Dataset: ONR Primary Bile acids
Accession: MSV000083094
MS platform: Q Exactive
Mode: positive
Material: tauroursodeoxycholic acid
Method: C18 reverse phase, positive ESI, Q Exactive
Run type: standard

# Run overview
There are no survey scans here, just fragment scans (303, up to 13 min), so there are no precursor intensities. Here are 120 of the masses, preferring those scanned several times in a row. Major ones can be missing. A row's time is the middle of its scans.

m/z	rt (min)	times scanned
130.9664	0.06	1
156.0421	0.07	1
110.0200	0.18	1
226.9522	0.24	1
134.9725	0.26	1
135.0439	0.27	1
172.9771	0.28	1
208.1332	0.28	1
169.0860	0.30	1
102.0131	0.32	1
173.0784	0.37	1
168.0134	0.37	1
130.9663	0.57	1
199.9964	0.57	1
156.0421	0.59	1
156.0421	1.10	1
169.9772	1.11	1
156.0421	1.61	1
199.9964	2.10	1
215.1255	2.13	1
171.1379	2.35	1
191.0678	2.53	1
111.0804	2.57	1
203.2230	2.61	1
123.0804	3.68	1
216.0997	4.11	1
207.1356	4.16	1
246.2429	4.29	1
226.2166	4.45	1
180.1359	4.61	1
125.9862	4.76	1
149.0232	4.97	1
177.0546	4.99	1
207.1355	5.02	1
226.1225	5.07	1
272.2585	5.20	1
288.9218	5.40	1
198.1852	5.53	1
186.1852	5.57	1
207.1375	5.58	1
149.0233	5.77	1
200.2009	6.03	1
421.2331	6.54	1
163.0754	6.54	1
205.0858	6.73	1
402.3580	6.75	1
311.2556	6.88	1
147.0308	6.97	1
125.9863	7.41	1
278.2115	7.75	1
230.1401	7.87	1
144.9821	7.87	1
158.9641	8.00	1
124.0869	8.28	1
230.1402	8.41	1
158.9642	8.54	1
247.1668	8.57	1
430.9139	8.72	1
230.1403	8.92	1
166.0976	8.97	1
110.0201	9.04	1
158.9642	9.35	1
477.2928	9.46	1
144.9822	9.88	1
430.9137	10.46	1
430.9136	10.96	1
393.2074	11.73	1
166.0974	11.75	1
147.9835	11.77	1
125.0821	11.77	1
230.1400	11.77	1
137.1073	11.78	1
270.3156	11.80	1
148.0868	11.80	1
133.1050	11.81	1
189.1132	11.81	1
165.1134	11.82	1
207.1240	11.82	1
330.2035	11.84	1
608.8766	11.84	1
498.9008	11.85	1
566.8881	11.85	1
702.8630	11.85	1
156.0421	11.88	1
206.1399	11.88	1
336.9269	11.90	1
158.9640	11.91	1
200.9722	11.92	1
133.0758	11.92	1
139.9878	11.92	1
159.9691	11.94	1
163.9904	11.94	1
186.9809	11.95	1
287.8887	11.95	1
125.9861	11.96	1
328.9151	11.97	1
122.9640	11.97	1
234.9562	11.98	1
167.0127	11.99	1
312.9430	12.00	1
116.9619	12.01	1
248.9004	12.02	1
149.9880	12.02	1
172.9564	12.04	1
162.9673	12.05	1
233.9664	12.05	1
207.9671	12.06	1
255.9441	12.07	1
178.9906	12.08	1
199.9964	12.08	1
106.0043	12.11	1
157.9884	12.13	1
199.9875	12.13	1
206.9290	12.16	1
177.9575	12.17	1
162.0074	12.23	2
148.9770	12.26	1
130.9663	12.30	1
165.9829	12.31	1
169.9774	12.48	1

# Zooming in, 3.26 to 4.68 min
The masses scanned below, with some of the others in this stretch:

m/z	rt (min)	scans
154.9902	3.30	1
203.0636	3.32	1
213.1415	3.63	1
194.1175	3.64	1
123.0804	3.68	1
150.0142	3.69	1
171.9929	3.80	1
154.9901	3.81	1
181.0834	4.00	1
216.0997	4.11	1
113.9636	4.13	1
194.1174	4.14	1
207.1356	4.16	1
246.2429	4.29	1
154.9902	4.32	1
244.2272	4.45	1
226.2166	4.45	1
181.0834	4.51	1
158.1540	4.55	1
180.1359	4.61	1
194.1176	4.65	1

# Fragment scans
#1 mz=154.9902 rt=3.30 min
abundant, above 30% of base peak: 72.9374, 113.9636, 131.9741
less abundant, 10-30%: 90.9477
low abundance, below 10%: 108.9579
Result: Likely inorganic or metal-containing ion. (p = 0.80)

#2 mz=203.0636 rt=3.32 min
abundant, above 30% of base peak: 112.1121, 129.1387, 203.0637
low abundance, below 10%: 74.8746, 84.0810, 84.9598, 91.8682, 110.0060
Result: Formula: undetermined. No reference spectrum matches.

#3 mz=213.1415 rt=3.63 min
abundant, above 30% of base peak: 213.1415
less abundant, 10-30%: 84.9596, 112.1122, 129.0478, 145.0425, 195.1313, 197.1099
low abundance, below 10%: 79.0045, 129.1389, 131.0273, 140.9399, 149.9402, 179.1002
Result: Precursor loses H2O to 195.1313. Formula: undetermined. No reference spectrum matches.

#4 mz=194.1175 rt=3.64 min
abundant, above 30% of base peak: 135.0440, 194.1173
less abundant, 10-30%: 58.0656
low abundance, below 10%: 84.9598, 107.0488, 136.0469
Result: Precursor loses C3H9N to 135.0440. Assigned product ions: 135.0440 C8H7O2+, 58.0656 C3H8N+. [M]+ of C11H16NO2; best candidate, uncertain: (4-carboxyphenyl)methyl-trimethylazanium, C[N+](C)(C)Cc1ccc(C(=O)O)cc1. (p = 0.58).
Ranked candidates for C11H16NO2 [M]+:
  (4-carboxyphenyl)methyl-trimethylazanium, C[N+](C)(C)Cc1ccc(C(=O)O)cc1 58%
  (3-carboxyphenyl)methyl-trimethylazanium, C[N+](C)(C)Cc1cccc(C(=O)O)c1 6%
  something else 36%

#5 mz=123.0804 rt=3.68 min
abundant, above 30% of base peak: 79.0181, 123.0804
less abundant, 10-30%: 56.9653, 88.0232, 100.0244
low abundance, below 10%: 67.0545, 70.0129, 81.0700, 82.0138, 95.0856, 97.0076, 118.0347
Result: Precursor loses C2H2O to 81.0700. Peaks explained: 81.0700 C6H9+, 79.0181 C5H3O+. Ion C8H11O+, likely [M+H]+ of C8H10O; structure open.

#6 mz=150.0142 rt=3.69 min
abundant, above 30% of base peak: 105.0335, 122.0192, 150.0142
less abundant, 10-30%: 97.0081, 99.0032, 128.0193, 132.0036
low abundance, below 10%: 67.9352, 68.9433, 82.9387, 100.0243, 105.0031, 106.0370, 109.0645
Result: Probably not a sample metabolite as such: magnesium adduct ion, MgC4H7O3Na+. (p = 0.51)

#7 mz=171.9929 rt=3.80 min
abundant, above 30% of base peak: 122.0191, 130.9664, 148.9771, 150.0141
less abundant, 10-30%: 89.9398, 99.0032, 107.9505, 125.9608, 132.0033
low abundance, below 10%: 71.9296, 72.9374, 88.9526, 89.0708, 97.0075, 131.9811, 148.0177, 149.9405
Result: Likely inorganic or metal-containing ion. (p = 0.80)

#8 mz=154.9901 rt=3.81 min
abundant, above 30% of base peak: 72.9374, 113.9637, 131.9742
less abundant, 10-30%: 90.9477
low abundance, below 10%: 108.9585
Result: Likely inorganic or metal-containing ion. (p = 0.80)

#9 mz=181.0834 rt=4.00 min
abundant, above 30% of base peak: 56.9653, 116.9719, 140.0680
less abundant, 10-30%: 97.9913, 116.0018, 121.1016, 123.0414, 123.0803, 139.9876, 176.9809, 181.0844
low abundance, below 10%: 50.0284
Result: Ion formula probably C8H14NaO3+. This spectrum alone may not be enough to confirm it. Some main peaks are unassigned, so the spectrum may be mixed.

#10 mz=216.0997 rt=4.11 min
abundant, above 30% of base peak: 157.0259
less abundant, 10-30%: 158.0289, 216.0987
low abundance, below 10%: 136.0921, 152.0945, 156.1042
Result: Precursor loses C3H9N to 157.0259. Ion formula probably C11H15NNaO2+. (p = 0.88)

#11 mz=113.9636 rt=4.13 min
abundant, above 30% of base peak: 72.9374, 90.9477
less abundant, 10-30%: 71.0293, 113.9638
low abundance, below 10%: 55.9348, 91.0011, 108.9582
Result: Probably not a sample metabolite as such: iron adduct ion, FeC2H4NO+. (p = 0.97)

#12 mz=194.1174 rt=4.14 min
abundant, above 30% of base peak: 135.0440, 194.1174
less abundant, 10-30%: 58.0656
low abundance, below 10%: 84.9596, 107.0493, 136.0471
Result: Precursor loses C3H9N to 135.0440. Assigned ions: 135.0440 C8H7O2+, 107.0493 C7H7O+, 58.0656 C3H8N+. [M]+ of C11H16NO2; best candidate, uncertain: (4-carboxyphenyl)methyl-trimethylazanium, C[N+](C)(C)Cc1ccc(C(=O)O)cc1. (p = 0.57).
Ranked candidates for C11H16NO2 [M]+:
  (4-carboxyphenyl)methyl-trimethylazanium, C[N+](C)(C)Cc1ccc(C(=O)O)cc1 57%
  (3-carboxyphenyl)methyl-trimethylazanium, C[N+](C)(C)Cc1cccc(C(=O)O)c1 6%
  something else 37%

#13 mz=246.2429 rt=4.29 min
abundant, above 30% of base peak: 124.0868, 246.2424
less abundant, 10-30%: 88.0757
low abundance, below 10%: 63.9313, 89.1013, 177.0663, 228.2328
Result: Precursor loses H2O to 228.2328. Composition C14H32NO2+; not identified further. This scan alone may not settle the call.

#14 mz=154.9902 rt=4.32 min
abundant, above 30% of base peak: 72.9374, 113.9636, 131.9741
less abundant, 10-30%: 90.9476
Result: Likely inorganic or metal-containing ion. (p = 0.80)

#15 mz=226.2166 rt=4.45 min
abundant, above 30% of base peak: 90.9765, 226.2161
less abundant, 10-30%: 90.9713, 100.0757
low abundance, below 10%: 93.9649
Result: Composition C14H28NO+; not identified further. This ion alone may not settle the call.

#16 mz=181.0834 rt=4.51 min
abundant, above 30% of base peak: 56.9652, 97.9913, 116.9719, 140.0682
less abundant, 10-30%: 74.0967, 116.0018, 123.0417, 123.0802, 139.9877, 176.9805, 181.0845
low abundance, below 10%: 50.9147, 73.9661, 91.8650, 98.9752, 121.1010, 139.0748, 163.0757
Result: Ion formula probably C8H14NaO3+. This spectrum alone may not be enough to confirm it. Some main peaks are unassigned, so the spectrum may be mixed.

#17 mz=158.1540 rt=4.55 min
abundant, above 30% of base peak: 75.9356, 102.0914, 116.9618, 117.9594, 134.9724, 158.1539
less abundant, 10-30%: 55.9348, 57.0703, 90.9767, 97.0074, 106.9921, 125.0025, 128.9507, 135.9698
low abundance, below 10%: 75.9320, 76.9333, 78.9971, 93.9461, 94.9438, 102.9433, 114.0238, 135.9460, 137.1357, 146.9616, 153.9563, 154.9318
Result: Precursor loses C4H8 to 102.0914. Ion formula probably C9H20NO+. Some main peaks are unassigned, so the spectrum may be mixed.

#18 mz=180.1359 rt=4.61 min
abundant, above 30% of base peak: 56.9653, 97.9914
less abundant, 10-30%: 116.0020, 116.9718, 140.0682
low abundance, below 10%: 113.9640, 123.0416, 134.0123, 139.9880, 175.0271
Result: Composition C9H19NNaO+; not identified further. This ion alone may not settle the call. Some main peaks are unassigned, so the spectrum may be mixed.

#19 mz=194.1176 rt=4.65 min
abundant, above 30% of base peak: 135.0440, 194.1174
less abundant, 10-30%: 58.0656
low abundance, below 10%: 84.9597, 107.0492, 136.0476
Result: Precursor loses C3H9N to 135.0440. Peaks explained: 135.0440 C8H7O2+, 107.0492 C7H7O+, 58.0656 C3H8N+. [M]+ of C11H16NO2; best candidate, uncertain: (4-carboxyphenyl)methyl-trimethylazanium, C[N+](C)(C)Cc1ccc(C(=O)O)cc1. (p = 0.58).
Ranked candidates for C11H16NO2 [M]+:
  (4-carboxyphenyl)methyl-trimethylazanium, C[N+](C)(C)Cc1ccc(C(=O)O)cc1 58%
  (3-carboxyphenyl)methyl-trimethylazanium, C[N+](C)(C)Cc1cccc(C(=O)O)c1 6%
  something else 36%

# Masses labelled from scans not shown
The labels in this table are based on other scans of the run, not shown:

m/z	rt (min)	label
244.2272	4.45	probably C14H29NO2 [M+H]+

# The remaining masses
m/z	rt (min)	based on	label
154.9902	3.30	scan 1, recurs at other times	probably an inorganic or metal-containing ion (perhaps background, or a peak's tail)
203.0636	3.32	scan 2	unassigned
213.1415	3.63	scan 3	unassigned
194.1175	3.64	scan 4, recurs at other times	tentatively (4-carboxyphenyl)methyl-trimethylazanium, C11H16NO2 [M]+, usually a lab contaminant (perhaps background, or a peak's tail)
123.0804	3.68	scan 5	probably C8H10O [M+H]+
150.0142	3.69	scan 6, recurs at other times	probably a magnesium adduct ion (perhaps background, or a peak's tail)
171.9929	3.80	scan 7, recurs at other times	probably an inorganic or metal-containing ion (perhaps background, or a peak's tail)
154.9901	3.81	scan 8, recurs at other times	probably an inorganic or metal-containing ion (perhaps background, or a peak's tail)
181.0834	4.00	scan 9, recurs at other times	tentatively C8H14NaO3+ (the spectrum may be mixed) (perhaps background, or a peak's tail)
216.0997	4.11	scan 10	tentatively C11H15NNaO2+
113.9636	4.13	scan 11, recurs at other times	probably an iron adduct ion (perhaps background, or a peak's tail)
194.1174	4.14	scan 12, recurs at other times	tentatively (4-carboxyphenyl)methyl-trimethylazanium, C11H16NO2 [M]+, usually a lab contaminant (perhaps background, or a peak's tail)
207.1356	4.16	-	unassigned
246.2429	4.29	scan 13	probably C14H32NO2+
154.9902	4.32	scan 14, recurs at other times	probably an inorganic or metal-containing ion (perhaps background, or a peak's tail)
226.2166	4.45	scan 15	probably C14H28NO+
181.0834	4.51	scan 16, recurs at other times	tentatively C8H14NaO3+ (the spectrum may be mixed) (perhaps background, or a peak's tail)
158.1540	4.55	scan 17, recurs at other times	tentatively C9H20NO+ (the spectrum may be mixed) (perhaps background, or a peak's tail)
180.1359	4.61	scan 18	probably C9H19NNaO+ (the spectrum may be mixed)
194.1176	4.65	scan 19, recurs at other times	tentatively (4-carboxyphenyl)methyl-trimethylazanium, C11H16NO2 [M]+, usually a lab contaminant (perhaps background, or a peak's tail)